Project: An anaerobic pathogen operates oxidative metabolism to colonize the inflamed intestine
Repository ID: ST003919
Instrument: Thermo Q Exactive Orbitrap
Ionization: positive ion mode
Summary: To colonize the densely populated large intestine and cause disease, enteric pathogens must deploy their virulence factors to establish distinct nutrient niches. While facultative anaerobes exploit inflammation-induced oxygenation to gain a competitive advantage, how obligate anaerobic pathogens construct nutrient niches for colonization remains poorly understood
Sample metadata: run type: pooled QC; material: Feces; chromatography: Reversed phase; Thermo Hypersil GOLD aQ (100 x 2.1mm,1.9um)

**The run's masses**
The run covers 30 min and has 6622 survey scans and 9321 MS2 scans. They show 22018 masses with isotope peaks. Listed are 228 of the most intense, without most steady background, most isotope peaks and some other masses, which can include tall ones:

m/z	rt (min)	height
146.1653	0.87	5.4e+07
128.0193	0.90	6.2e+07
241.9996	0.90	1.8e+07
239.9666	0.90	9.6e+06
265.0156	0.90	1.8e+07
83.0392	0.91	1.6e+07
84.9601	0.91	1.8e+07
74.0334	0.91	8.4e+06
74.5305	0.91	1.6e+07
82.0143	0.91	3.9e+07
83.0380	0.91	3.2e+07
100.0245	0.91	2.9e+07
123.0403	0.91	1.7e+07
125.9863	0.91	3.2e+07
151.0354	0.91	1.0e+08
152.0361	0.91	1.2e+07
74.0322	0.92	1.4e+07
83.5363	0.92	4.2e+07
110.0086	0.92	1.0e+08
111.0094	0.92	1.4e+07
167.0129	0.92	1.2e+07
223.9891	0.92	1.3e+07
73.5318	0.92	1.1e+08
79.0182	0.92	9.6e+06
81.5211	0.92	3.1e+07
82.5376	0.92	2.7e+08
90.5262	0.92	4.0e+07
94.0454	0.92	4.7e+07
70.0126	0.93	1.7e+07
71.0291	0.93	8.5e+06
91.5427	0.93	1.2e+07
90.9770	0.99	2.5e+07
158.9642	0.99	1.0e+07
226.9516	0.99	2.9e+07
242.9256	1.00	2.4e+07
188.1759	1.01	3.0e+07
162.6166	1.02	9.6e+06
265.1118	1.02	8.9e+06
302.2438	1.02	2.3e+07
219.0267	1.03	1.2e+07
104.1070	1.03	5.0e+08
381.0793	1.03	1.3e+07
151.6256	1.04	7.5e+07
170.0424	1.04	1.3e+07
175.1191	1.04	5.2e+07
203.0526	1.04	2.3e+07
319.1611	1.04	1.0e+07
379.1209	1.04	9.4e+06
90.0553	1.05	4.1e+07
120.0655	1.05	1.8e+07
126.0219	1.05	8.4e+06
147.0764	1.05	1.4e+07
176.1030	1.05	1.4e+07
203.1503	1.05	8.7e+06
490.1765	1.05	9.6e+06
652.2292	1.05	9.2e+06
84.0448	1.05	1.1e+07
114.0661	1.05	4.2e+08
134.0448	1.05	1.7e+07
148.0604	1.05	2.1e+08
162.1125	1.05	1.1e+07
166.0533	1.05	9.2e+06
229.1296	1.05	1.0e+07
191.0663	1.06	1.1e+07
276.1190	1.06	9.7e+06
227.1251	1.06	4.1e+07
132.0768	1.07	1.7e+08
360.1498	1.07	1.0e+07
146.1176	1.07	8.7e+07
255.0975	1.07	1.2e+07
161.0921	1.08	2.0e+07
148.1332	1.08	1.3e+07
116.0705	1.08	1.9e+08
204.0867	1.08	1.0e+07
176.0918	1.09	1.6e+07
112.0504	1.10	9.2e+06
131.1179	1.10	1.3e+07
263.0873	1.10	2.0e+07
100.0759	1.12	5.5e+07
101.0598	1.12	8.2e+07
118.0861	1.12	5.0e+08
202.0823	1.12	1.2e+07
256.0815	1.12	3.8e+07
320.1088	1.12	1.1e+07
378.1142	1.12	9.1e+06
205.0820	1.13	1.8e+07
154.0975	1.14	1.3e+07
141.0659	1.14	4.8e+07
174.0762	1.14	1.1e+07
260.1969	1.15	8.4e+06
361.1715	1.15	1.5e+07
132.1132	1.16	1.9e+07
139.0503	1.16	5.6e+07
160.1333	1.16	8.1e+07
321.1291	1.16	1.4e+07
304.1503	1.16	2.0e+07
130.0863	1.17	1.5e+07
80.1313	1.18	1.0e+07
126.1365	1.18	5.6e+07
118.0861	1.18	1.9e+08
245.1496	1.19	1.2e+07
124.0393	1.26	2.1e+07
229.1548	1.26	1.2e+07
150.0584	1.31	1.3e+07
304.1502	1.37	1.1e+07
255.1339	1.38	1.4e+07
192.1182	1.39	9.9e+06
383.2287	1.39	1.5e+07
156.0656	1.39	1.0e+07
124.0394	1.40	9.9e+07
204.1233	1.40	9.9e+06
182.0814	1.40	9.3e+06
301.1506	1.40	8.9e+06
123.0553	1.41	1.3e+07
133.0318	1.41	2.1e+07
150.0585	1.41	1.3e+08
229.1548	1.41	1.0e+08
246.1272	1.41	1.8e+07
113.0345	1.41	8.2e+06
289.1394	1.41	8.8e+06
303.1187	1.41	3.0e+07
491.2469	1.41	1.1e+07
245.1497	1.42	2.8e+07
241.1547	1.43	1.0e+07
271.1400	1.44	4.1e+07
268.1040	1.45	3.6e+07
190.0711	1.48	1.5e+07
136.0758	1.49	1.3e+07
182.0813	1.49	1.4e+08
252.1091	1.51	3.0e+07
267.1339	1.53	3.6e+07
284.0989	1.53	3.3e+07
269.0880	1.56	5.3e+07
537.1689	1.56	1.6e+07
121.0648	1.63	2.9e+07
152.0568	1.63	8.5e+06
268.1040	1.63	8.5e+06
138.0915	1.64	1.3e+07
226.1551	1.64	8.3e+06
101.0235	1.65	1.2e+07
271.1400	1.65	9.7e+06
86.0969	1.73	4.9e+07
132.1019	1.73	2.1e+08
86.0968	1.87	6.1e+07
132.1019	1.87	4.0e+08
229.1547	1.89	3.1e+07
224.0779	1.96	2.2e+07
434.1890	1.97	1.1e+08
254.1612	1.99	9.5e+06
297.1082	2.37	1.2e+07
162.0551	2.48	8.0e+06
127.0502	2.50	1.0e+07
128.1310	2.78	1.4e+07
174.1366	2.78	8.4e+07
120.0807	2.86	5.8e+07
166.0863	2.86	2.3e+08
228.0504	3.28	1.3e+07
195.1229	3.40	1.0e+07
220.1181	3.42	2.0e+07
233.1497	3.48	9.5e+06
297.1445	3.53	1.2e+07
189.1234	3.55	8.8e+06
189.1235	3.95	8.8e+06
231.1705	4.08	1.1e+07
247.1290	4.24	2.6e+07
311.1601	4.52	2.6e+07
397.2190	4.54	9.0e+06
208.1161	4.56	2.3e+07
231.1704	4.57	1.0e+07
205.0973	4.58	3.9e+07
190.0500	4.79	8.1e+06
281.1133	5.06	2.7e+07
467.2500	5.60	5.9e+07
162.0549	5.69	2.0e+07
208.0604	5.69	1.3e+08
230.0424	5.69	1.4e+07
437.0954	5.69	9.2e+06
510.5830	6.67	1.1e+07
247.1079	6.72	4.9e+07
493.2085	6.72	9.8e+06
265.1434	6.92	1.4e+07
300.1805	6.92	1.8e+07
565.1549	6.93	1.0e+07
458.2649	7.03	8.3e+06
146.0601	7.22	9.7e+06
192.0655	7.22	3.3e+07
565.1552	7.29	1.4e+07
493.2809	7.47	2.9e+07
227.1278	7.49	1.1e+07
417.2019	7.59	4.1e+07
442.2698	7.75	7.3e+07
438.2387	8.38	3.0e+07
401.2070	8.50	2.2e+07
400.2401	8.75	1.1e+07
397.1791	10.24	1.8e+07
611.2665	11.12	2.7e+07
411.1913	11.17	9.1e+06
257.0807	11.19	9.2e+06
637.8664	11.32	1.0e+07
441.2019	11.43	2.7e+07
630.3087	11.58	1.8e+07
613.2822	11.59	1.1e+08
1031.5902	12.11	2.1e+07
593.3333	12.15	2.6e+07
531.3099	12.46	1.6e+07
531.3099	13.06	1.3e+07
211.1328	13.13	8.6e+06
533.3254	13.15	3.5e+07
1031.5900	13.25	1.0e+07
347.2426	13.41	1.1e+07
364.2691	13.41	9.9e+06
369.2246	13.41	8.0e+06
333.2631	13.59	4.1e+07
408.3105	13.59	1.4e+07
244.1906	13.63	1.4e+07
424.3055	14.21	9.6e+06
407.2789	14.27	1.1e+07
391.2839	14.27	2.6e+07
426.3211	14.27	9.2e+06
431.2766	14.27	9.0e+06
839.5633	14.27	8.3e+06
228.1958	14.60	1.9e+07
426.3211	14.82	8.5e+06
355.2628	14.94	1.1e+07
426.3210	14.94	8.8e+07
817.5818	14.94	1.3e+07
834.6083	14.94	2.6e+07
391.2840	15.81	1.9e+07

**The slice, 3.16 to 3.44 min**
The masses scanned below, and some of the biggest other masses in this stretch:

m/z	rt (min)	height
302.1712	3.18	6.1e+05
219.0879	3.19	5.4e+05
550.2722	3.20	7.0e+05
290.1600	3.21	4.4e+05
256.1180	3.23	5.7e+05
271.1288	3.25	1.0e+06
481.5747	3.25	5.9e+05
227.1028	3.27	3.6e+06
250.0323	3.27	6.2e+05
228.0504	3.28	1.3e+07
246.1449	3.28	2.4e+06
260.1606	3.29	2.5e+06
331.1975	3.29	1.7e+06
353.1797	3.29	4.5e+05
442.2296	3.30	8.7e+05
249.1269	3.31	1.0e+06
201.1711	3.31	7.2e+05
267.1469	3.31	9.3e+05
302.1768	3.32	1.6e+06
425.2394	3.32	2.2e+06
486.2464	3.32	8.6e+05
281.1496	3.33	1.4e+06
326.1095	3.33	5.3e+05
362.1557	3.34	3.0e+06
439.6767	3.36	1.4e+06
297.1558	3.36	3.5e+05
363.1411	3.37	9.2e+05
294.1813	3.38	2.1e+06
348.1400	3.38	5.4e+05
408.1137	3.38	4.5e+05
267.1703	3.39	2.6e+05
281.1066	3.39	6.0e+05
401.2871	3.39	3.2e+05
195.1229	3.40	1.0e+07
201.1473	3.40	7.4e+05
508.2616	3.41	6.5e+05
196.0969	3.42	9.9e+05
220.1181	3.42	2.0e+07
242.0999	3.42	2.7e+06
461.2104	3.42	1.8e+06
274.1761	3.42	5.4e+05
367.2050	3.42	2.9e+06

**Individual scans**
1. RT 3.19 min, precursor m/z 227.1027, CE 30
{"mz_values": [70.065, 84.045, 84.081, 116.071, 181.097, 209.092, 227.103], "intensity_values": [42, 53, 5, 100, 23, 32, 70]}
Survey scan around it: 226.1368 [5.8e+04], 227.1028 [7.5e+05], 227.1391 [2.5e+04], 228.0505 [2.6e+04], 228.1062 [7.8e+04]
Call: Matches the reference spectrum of PyroGlu-Pro. Formula C10H14N2O4, ion [M+H]+, structure O=C1CCC(C(=O)N2CCCC2C(=O)O)N1. (Organic acids and derivatives > Carboxylic acids and derivatives).
Peaks:
  m/z 70.065 C4H8N+ pyrrolinium (proline/pyrrolidine immonium)
  m/z 84.045 C4H6NO+ (piece *C1CCC(=O)N1)
  m/z 84.081 C5H10N+
  m/z 116.071 C5H10NO2+
  m/z 181.097 C9H13N2O2+ (loss of CH2O2)
  m/z 209.092 C10H13N2O3+ (loss of H2O)
  m/z 227.103 C10H15N2O4+ precursor

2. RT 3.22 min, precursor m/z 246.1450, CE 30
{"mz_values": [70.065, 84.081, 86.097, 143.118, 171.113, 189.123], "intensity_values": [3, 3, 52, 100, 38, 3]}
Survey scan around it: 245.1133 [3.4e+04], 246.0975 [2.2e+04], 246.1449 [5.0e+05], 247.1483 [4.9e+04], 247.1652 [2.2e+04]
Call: Likely formula C10H19N3O4 ([M+H]+, ion C10H20N3O4+). Estimated probability 0.99. Likely class: Carboxylic acids and derivatives.
Candidates for C10H19N3O4 [M+H]+, with the chance of each:
  Gly-Leu-Gly, CC(C)CC(NC(=O)CN)C(=O)NCC(=O)O 0.33
  other 0.67
Peaks:
  m/z 86.097 C5H12N+
  m/z 143.118 C7H15N2O+
  m/z 171.113 C8H15N2O2+ (loss of C2H5NO2)

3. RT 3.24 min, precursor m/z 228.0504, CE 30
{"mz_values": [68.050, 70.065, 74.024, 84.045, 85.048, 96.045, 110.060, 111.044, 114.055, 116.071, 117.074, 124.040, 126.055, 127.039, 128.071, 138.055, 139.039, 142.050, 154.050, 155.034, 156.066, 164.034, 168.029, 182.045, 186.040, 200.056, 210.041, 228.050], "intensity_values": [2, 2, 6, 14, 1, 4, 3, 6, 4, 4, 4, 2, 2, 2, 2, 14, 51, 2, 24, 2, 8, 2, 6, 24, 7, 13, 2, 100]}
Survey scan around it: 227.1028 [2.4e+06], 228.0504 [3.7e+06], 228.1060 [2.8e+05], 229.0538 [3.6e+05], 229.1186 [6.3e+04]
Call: Best ion formula, uncertain: C9H10NO6+. Estimated probability 0.76.
Peaks:
  m/z 68.050 C4H6N+
  m/z 74.024 C2H4NO2+
  m/z 84.045 C4H6NO+
  m/z 96.045 C5H6NO+
  m/z 110.060 C6H8NO+
  m/z 111.044 C6H7O2+
  m/z 114.055 C5H8NO2+
  m/z 124.040 C6H6NO2+
  m/z 127.039 C6H7O3+
  m/z 138.055 C7H8NO2+ (loss of C2H2O4)
  m/z 139.039 C7H7O3+ (loss of C2H3NO3)
  m/z 154.050 C7H8NO3+ (loss of C2H2O3)
  m/z 156.066 C7H10NO3+ (loss of C2O3)
  m/z 168.029 C7H6NO4+ (loss of C2H4O2)
  m/z 182.045 C8H8NO4+ (loss of CH2O2)
  m/z 186.040 C7H8NO5+ (loss of C2H2O)
  m/z 200.056 C8H10NO5+ (loss of CO)
  m/z 228.050 C9H10NO6+ precursor

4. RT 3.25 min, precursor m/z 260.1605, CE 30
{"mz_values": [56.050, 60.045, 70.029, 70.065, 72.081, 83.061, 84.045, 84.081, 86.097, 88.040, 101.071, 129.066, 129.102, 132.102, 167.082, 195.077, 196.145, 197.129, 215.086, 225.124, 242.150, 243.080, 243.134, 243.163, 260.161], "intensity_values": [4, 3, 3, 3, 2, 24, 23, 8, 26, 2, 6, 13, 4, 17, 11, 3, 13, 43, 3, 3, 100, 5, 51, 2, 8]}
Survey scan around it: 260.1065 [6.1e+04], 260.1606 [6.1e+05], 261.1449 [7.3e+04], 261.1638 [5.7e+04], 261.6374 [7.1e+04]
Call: Likely formula C11H21N3O4 ([M+H]+, ion C11H22N3O4+). Estimated probability 0.97.
Candidates for C11H21N3O4 [M+H]+, with the chance of each:
  Gln-Ile, CCC(C)C(NC(=O)C(N)CCC(N)=O)C(=O)O 0.10
  Gln-Leu, CC(C)CC(NC(=O)C(N)CCC(N)=O)C(=O)O 0.06
  other 0.84
Peaks:
  m/z 83.061 C4H7N2+
  m/z 84.045 C4H6NO+
  m/z 84.081 C5H10N+
  m/z 86.097 C5H12N+
  m/z 101.071 C4H9N2O+
  m/z 129.066 C5H9N2O2+
  m/z 132.102 C6H14NO2+
  m/z 167.082 C8H11N2O2+
  m/z 196.145 C10H18N3O+ (loss of CH2O2 + H2O)
  m/z 197.129 C10H17N2O2+ (loss of CH5NO2)
  m/z 242.150 C11H20N3O3+ (loss of H2O)
  m/z 243.134 C11H19N2O4+ (loss of NH3)
  m/z 260.161 C11H22N3O4+ precursor

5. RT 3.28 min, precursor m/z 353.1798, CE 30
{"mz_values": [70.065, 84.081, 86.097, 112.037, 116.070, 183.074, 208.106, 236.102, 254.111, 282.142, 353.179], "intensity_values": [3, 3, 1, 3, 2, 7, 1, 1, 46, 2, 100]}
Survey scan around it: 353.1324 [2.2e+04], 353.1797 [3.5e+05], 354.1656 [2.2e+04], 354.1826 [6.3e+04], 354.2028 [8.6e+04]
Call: [M+Na]+ of C14H26N4O5; a weak lead is CC(N)C(=O)NC(C)C(=O)NC(C)C(=O)NC(C(=O)O)C(C)C or something close to it. Estimated probability 0.52. Likely class: Polypeptides.
Peaks:
  m/z 70.065 C4H8N+
  m/z 84.081 C5H10N+
  m/z 112.037 C3H7NNaO2+
  m/z 183.074 C6H12N2NaO3+
  m/z 254.111 C9H17N3NaO4+ (loss of C5H9NO)
  m/z 353.179 C14H26N4NaO5+ precursor

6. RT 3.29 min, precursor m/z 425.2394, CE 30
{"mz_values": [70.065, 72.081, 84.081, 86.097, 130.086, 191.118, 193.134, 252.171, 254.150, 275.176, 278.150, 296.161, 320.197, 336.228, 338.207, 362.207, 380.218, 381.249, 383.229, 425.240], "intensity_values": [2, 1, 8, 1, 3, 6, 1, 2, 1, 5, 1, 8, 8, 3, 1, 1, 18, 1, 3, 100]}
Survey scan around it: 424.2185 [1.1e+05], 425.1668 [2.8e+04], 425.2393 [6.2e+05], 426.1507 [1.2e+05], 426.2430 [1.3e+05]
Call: Composition C20H33N4O6+; not identified further. Estimated probability 0.97. Likely class: Carboxylic acids and derivatives.
Peaks:
  m/z 70.065 C4H8N+
  m/z 84.081 C5H10N+
  m/z 86.097 C5H12N+
  m/z 130.086 C6H12NO2+
  m/z 191.118 C11H15N2O+
  m/z 193.134 C11H17N2O+
  m/z 252.171 C13H22N3O2+
  m/z 254.150 C12H20N3O3+
  m/z 275.176 C16H23N2O2+
  m/z 278.150 C14H20N3O3+
  m/z 296.161 C14H22N3O4+
  m/z 320.197 C17H26N3O3+
  m/z 336.228 C18H30N3O3+ (loss of C2H3NO3)
  m/z 338.207 C17H28N3O4+ (loss of C3H5NO2)
  m/z 380.218 C19H30N3O5+ (loss of CH3NO)
  m/z 381.249 C19H33N4O4+ (loss of CO2)
  m/z 383.229 C18H31N4O5+ (loss of C2H2O)
  m/z 425.240 C20H33N4O6+ precursor

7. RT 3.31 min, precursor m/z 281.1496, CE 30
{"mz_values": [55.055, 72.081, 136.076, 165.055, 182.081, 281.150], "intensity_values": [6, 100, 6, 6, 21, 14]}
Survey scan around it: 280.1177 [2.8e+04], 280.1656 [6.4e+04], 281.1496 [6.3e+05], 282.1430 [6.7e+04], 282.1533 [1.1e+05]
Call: Putatively Val-Tyr (C14H20N2O4, [M+H]+): CC(C)C(N)C(=O)NC(Cc1ccc(O)cc1)C(=O)O.
Peaks:
  m/z 55.055 C4H7+
  m/z 72.081 C4H10N+ valine immonium
  m/z 136.076 C8H10NO+ tyrosine immonium
  m/z 165.055 C9H9O3+ (piece *C(Cc1ccc(O)cc1)C(=O)O)
  m/z 182.081 C9H12NO3+ (piece *NC(Cc1ccc(O)cc1)C(=O)O)
  m/z 281.150 C14H21N2O4+ precursor

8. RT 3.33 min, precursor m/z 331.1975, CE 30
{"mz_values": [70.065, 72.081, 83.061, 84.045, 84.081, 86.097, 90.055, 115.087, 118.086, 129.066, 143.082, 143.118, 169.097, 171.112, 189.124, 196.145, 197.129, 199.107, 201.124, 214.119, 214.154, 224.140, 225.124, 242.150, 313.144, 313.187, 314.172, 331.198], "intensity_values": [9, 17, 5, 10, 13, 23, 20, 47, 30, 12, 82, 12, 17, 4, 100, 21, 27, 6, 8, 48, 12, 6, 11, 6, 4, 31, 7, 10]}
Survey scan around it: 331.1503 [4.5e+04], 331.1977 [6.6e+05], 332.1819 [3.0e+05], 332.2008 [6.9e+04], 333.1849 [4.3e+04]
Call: Comes out with scan 5, and the two masses fit one molecule, C14H26N4O5, as [M+Na]+ there and [M+H]+ here. So this ion is probably C14H27N4O5+.
Candidates for C14H26N4O5 [M+H]+, with the chance of each:
  CC(N)C(=O)NC(C)C(=O)NC(C)C(=O)NC(C(=O)O)C(C)C 0.44
  other 0.56
Peaks:
  m/z 70.065 C4H8N+
  m/z 72.081 C4H10N+
  m/z 83.061 C4H7N2+
  m/z 84.045 C4H6NO+
  m/z 84.081 C5H10N+
  m/z 86.097 C5H12N+
  m/z 90.055 C3H8NO2+
  m/z 115.087 C5H11N2O+
  m/z 118.086 C5H12NO2+
  m/z 129.066 C5H9N2O2+
  m/z 143.082 C6H11N2O2+
  m/z 143.118 C7H15N2O+
  m/z 169.097 C8H13N2O2+
  m/z 189.124 C8H17N2O3+
  m/z 196.145 C10H18N3O+
  m/z 197.129 C10H17N2O2+
  m/z 199.107 C9H15N2O3+
  m/z 201.124 C9H17N2O3+
  m/z 214.119 C9H16N3O3+
  m/z 224.140 C11H18N3O2+
  m/z 225.124 C11H17N2O3+
  m/z 242.150 C11H20N3O3+ (loss of C3H7NO2)
  m/z 313.187 C14H25N4O4+ (loss of H2O)
  m/z 331.198 C14H27N4O5+ precursor

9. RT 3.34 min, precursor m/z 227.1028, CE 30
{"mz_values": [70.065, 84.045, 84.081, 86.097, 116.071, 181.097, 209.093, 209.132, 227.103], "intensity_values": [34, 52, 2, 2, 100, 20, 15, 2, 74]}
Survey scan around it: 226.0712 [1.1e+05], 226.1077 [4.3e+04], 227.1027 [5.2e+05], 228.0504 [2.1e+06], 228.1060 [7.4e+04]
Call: Putatively PyroGlu-Pro (C10H14N2O4, [M+H]+): O=C1CCC(C(=O)N2CCCC2C(=O)O)N1. Compound class: Organic acids and derivatives > Carboxylic acids and derivatives.
Peaks:
  m/z 70.065 C4H8N+ pyrrolinium (proline/pyrrolidine immonium)
  m/z 84.045 C4H6NO+ (piece *C1CCC(=O)N1)
  m/z 84.081 C5H10N+
  m/z 116.071 C5H10NO2+
  m/z 181.097 C9H13N2O2+ (loss of CH2O2)
  m/z 209.093 C10H13N2O3+ (loss of H2O)
  m/z 227.103 C10H15N2O4+ precursor

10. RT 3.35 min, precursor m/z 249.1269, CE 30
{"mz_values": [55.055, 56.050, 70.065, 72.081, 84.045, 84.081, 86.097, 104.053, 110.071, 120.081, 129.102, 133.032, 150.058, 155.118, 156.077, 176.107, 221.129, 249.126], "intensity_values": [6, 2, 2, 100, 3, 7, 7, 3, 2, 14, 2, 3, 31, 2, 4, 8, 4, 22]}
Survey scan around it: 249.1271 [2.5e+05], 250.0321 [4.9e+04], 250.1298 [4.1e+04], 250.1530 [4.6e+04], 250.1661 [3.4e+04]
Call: Level 3: C10H20N2O3S | [M+H]+ | CSCCC(NC(=O)C(N)C(C)C)C(=O)O or isomer. Compound class: Organic acids and derivatives / Carboxylic acids and derivatives.
Peaks:
  m/z 55.055 C4H7+
  m/z 56.050 C3H6N+
  m/z 70.065 C4H8N+
  m/z 72.081 C4H10N+
  m/z 84.045 C4H6NO+
  m/z 84.081 C5H10N+
  m/z 86.097 C5H12N+
  m/z 104.053 C4H10NS+
  m/z 133.032 C5H9O2S+
  m/z 150.058 C5H12NO2S+ (loss of C5H9NO)
  m/z 155.118 C8H15N2O+ (loss of C2H6O2S)
  m/z 249.126 C10H21N2O3S+ precursor

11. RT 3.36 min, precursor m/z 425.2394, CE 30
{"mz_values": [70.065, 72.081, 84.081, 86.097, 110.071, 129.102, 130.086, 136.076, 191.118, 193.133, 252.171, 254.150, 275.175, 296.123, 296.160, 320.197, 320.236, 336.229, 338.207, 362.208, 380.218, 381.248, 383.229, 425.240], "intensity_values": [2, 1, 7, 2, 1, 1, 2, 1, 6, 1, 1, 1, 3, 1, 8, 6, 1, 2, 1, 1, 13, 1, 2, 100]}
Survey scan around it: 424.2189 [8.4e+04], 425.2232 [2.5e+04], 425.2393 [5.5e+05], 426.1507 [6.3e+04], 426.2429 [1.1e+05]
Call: Composition C20H33N4O6+; not identified further. Estimated probability 0.97. Likely class: Carboxylic acids and derivatives.
Peaks:
  m/z 70.065 C4H8N+
  m/z 72.081 C4H10N+
  m/z 84.081 C5H10N+
  m/z 86.097 C5H12N+
  m/z 110.071 C5H8N3+
  m/z 129.102 C6H13N2O+
  m/z 130.086 C6H12NO2+
  m/z 136.076 C8H10NO+
  m/z 191.118 C11H15N2O+
  m/z 193.133 C11H17N2O+
  m/z 252.171 C13H22N3O2+
  m/z 254.150 C12H20N3O3+
  m/z 275.175 C16H23N2O2+
  m/z 296.160 C14H22N3O4+
  m/z 320.197 C17H26N3O3+
  m/z 336.229 C18H30N3O3+ (loss of C2H3NO3)
  m/z 338.207 C17H28N3O4+ (loss of C3H5NO2)
  m/z 362.208 C19H28N3O4+ (loss of CH5NO2)
  m/z 380.218 C19H30N3O5+ (loss of CH3NO)
  m/z 383.229 C18H31N4O5+ (loss of C2H2O)
  m/z 425.240 C20H33N4O6+ precursor

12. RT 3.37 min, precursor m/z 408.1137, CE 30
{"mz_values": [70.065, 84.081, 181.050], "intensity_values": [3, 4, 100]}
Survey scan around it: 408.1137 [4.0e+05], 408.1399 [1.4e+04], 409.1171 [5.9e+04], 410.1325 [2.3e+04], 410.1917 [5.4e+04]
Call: Composition C15H22NO12+; not identified further. Estimated probability 0.94.
Peaks:
  m/z 181.050 C9H9O4+

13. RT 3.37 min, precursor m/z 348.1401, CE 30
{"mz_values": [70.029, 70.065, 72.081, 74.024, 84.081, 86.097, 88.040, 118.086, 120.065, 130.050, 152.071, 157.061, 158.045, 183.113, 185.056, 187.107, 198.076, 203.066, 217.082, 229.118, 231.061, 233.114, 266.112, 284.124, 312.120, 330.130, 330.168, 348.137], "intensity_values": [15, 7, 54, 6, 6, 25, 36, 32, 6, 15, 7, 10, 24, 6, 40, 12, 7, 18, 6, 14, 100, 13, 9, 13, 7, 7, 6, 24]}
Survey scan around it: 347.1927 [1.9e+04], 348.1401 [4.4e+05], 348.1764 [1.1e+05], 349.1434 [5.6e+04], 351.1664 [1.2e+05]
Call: [M+H]+ of C13H21N3O8; a weak lead is Asp-Asp-Val, CC(C)C(NC(=O)C(CC(=O)O)NC(=O)C(N)CC(=O)O)C(=O)O or something close to it. Estimated probability 0.52.
Candidates for C13H21N3O8 [M+H]+, with the chance of each:
  Asp-Asp-Val, CC(C)C(NC(=O)C(CC(=O)O)NC(=O)C(N)CC(=O)O)C(=O)O 0.28
  other 0.72
Peaks:
  m/z 70.029 C3H4NO+
  m/z 70.065 C4H8N+
  m/z 72.081 C4H10N+
  m/z 74.024 C2H4NO2+
  m/z 84.081 C5H10N+
  m/z 86.097 C5H12N+
  m/z 88.040 C3H6NO2+
  m/z 118.086 C5H12NO2+
  m/z 120.065 C4H10NO3+
  m/z 130.050 C5H8NO3+
  m/z 152.071 C8H10NO2+
  m/z 157.061 C6H9N2O3+
  m/z 158.045 C6H8NO4+
  m/z 183.113 C9H15N2O2+
  m/z 185.056 C7H9N2O4+
  m/z 187.107 C8H15N2O3+
  m/z 198.076 C9H12NO4+
  m/z 203.066 C7H11N2O5+
  m/z 217.082 C8H13N2O5+
  m/z 229.118 C10H17N2O4+
  m/z 231.061 C8H11N2O6+
  m/z 233.114 C9H17N2O5+
  m/z 284.124 C12H18N3O5+ (loss of CH2O2 + H2O)
  m/z 312.120 C13H18N3O6+ (loss of 2 H2O)
  m/z 330.130 C13H20N3O7+ (loss of H2O)
  m/z 348.137 C13H22N3O8+ precursor

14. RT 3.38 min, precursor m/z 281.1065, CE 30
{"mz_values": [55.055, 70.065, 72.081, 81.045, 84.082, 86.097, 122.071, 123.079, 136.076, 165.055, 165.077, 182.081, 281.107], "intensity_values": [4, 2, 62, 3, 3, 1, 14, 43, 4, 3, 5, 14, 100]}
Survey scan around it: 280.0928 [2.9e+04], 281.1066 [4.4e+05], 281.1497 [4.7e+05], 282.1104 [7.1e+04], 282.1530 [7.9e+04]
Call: Tentatively Cc1ncc(Cn2c(C)c(CCO)sc2=O)c(N)n1 (C12H16N4O2S, [M+H]+). Estimated probability 0.52. The spectrum may be mixed.
Candidates, with the chance of each:
  Cc1ncc(Cn2c(C)c(CCO)sc2=O)c(N)n1 as [M+H]+ 0.52
  Cc1ncc(C[n+]2csc(CCOO)c2C)c(N)n1 as [M]+ 0.06
  CC1=C(CCO)S(=O)C=[N+]1Cc1cnc(C)nc1N as [M]+ 0.04
  Cc1ncc(C[n+]2csc(C(O)CO)c2C)c(N)n1 as [M]+ 0.03
  other 0.35
Peaks:
  m/z 55.055 C4H7+
  m/z 72.081 C4H10N+
  m/z 81.045 C4H5N2+
  m/z 84.082 C5H10N+
  m/z 122.071 C6H8N3+
  m/z 123.079 C6H9N3+•
  m/z 136.076 C8H10NO+
  m/z 165.077 C7H9N4O+
  m/z 281.107 C12H17N4O2S+ precursor

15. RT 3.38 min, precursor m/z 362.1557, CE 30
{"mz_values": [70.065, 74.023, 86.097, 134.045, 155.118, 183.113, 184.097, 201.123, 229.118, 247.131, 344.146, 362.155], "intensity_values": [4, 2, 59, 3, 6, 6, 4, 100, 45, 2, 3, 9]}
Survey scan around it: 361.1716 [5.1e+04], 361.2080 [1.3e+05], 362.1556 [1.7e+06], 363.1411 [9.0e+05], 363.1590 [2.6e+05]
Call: Likely formula C14H23N3O8 ([M+H]+, ion C14H24N3O8+). Estimated probability 0.99.
Candidates for C14H23N3O8 [M+H]+, with the chance of each:
  Asp-Ile-Asp, CCC(C)C(NC(=O)C(N)CC(=O)O)C(=O)NC(CC(=O)O)C(=O)O 0.10
  Asp-Leu-Asp, CC(C)CC(NC(=O)C(N)CC(=O)O)C(=O)NC(CC(=O)O)C(=O)O 0.08
  CC(C)CC(NC(=O)CC(N)C(=O)O)C(=O)NC(CC(=O)O)C(=O)O (in silico) 0.04
  other 0.78
Peaks:
  m/z 86.097 C5H12N+
  m/z 155.118 C8H15N2O+
  m/z 183.113 C9H15N2O2+
  m/z 184.097 C9H14NO3+
  m/z 201.123 C9H17N2O3+
  m/z 229.118 C10H17N2O4+
  m/z 362.155 C14H24N3O8+ precursor

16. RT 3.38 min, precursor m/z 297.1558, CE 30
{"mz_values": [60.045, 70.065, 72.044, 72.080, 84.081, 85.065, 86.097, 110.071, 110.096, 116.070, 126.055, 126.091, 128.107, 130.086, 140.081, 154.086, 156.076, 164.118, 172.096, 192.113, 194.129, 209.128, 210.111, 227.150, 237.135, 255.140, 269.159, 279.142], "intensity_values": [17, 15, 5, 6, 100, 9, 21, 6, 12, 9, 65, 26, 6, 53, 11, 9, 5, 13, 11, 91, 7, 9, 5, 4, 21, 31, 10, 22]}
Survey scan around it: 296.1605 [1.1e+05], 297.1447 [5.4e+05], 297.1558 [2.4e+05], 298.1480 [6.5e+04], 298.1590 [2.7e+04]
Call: Likely formula C13H20N4O4 ([M+H]+, ion C13H21N4O4+). Estimated probability 0.93. Likely class: Carboxylic acids and derivatives.
Peaks:
  m/z 60.045 C2H6NO+
  m/z 70.065 C4H8N+
  m/z 72.044 C3H6NO+
  m/z 72.080 C4H10N+
  m/z 84.081 C5H10N+
  m/z 85.065 C5H9O+
  m/z 86.097 C5H12N+
  m/z 110.071 C5H8N3+
  m/z 110.096 C7H12N+
  m/z 116.070 C5H10NO2+
  m/z 126.055 C6H8NO2+
  m/z 126.091 C7H12NO+
  m/z 128.107 C7H14NO+
  m/z 130.086 C6H12NO2+
  m/z 140.081 C6H10N3O+
  m/z 154.086 C8H12NO2+
  m/z 156.076 C6H10N3O2+
  m/z 164.118 C9H14N3+
  m/z 172.096 C8H14NO3+
  m/z 192.113 C10H14N3O+
  m/z 194.129 C10H16N3O+
  m/z 209.128 C11H17N2O2+ (loss of C2H4N2O2)
  m/z 237.135 C11H17N4O2+ (loss of C2H4O2)

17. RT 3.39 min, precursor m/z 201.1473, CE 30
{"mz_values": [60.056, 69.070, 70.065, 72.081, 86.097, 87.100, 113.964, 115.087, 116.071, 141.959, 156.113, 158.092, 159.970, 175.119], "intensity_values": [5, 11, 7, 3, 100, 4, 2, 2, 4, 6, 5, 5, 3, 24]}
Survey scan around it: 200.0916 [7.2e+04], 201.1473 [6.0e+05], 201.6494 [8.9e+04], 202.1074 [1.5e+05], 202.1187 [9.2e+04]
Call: Low-mass fragments fit 69.070 C5H9+.

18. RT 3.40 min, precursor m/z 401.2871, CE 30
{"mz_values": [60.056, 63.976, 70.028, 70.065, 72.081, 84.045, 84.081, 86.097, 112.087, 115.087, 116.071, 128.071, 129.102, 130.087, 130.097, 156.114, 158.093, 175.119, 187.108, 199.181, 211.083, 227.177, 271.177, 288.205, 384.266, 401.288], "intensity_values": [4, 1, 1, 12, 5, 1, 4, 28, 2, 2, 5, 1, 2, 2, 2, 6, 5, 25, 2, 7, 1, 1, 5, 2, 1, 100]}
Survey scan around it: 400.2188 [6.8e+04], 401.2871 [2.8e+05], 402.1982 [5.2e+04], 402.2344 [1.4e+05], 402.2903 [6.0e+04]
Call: [M+H]+ of C18H36N6O4: isoleucylleucylarginine, CCC(C)C(N)C(=O)NC(CC(C)C)C(=O)NC(CCCN=C(N)N)C(=O)O, or an isomer much like it. Estimated probability 0.97. Likely class: Polypeptides.
Peaks:
  m/z 70.065 C4H8N+
  m/z 72.081 C4H10N+
  m/z 84.045 C4H6NO+
  m/z 84.081 C5H10N+
  m/z 86.097 C5H12N+
  m/z 112.087 C5H10N3+
  m/z 115.087 C5H11N2O+
  m/z 116.071 C5H10NO2+
  m/z 128.071 C6H10NO2+
  m/z 129.102 C6H13N2O+
  m/z 130.087 C6H12NO2+
  m/z 130.097 C5H12N3O+
  m/z 156.114 C7H14N3O+
  m/z 158.093 C6H12N3O2+
  m/z 175.119 C6H15N4O2+
  m/z 187.108 C8H15N2O3+
  m/z 199.181 C11H23N2O+
  m/z 211.083 C8H11N4O3+
  m/z 227.177 C12H23N2O2+
  m/z 271.177 C12H23N4O3+
  m/z 401.288 C18H37N6O4+ precursor

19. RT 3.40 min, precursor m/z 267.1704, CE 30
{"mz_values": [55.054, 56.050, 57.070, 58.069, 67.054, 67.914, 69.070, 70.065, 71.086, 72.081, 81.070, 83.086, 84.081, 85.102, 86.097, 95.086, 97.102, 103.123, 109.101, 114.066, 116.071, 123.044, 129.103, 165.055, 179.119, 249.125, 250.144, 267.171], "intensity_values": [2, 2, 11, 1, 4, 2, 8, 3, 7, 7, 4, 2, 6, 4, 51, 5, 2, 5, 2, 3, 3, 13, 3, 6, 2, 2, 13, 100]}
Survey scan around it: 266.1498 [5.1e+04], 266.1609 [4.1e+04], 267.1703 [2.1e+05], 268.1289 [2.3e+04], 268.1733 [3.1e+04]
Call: [M+H]+ of C14H22N2O3, probably N-(5-aminopentyl)-3-(3,4-dihydroxyphenyl)propanamide, NCCCCCNC(=O)CCc1ccc(O)c(O)c1. Estimated probability 0.81.
Candidates for C14H22N2O3 [M+H]+, with the chance of each:
  N-(5-aminopentyl)-3-(3,4-dihydroxyphenyl)propanamide, NCCCCCNC(=O)CCc1ccc(O)c(O)c1 0.81
  other 0.19
Peaks:
  m/z 55.054 C4H7+
  m/z 57.070 C4H9+
  m/z 67.054 C5H7+
  m/z 69.070 C5H9+
  m/z 70.065 C4H8N+
  m/z 71.086 C5H11+
  m/z 72.081 C4H10N+ (piece *CCCCN)
  m/z 81.070 C6H9+
  m/z 83.086 C6H11+
  m/z 84.081 C5H10N+
  m/z 85.102 C6H13+
  m/z 86.097 C5H12N+ (piece *CCCCCN)
  m/z 95.086 C7H11+
  m/z 103.123 C5H15N2+ (piece *NCCCCCN)
  m/z 116.071 C5H10NO2+
  m/z 123.044 C7H7O2+ (piece *Cc1ccc(O)c(O)c1)
  m/z 129.103 C6H13N2O+ (piece *C(=O)NCCCCCN)
  m/z 165.055 C9H9O3+ (piece *C(=O)CCc1ccc(O)c(O)c1)
  m/z 179.119 C10H15N2O+ (loss of C4H8O2)
  m/z 250.144 C14H20NO3+ (loss of NH3)
  m/z 267.171 C14H23N2O3+ precursor

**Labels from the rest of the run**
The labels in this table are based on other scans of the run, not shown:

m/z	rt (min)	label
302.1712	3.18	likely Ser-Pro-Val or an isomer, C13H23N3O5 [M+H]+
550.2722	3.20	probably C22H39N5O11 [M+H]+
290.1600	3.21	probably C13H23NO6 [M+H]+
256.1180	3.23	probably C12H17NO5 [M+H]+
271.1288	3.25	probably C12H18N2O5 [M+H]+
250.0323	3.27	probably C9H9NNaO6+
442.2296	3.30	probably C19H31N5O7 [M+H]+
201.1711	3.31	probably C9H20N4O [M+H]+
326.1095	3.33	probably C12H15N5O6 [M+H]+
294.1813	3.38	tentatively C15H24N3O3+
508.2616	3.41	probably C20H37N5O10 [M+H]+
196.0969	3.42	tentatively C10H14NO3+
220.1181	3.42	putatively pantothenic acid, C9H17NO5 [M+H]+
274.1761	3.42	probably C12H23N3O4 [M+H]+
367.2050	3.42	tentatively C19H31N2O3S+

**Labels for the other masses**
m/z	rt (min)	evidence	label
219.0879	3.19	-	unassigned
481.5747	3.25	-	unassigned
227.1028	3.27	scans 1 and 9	putatively PyroGlu-Pro, C10H14N2O4 [M+H]+
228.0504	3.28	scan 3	tentatively C9H10NO6+
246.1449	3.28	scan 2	probably C10H19N3O4 [M+H]+
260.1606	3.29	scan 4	probably C11H21N3O4 [M+H]+
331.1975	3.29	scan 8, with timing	probably [M+H]+ of the molecule that gives 353.1797 (C14H26N4O5)
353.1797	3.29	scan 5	tentatively CC(N)C(=O)NC(C)C(=O)NC(C)C(=O)NC(C(=O)O)C(C)C or an isomer, C14H26N4O5 [M+Na]+
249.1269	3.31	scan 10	tentatively CSCCC(NC(=O)C(N)C(C)C)C(=O)O or an isomer, C10H20N2O3S [M+H]+
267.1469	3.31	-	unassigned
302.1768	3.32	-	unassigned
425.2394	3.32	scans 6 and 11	C20H33N4O6+
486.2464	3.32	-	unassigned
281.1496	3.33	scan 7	putatively Val-Tyr, C14H20N2O4 [M+H]+
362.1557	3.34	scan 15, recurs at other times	probably C14H23N3O8 [M+H]+ (perhaps background, or a peak's tail)
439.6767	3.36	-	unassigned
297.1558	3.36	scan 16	probably C13H20N4O4 [M+H]+
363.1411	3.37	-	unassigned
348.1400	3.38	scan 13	tentatively Asp-Asp-Val or an isomer, C13H21N3O8 [M+H]+
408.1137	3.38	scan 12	C15H22NO12+
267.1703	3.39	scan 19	likely N-(5-aminopentyl)-3-(3,4-dihydroxyphenyl)propanamide, C14H22N2O3 [M+H]+
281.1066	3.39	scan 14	tentatively Cc1ncc(Cn2c(C)c(CCO)sc2=O)c(N)n1, C12H16N4O2S [M+H]+ (the spectrum may be mixed)
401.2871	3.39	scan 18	isoleucylleucylarginine or an isomer, C18H36N6O4 [M+H]+
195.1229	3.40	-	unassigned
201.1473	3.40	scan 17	unassigned
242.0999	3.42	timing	probably [M+Na]+ of the molecule that gives 220.1181 (putatively pantothenic acid)
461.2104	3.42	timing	probably [2M+Na]+ of the molecule that gives 220.1181 (putatively pantothenic acid)

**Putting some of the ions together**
- At 3.29 min, 2 masses probably come from one molecule, tentatively CC(N)C(=O)NC(C)C(=O)NC(C)C(=O)NC(C(=O)O)C(C)C or an isomer (C14H26N4O5): 353.1797 [M+Na]+ and 331.1975 [M+H]+.
- At 3.42 min, 3 masses probably come from one molecule, putatively pantothenic acid (C9H17NO5): 220.1181 [M+H]+, 242.0999 [M+Na]+ and 461.2104 [2M+Na]+.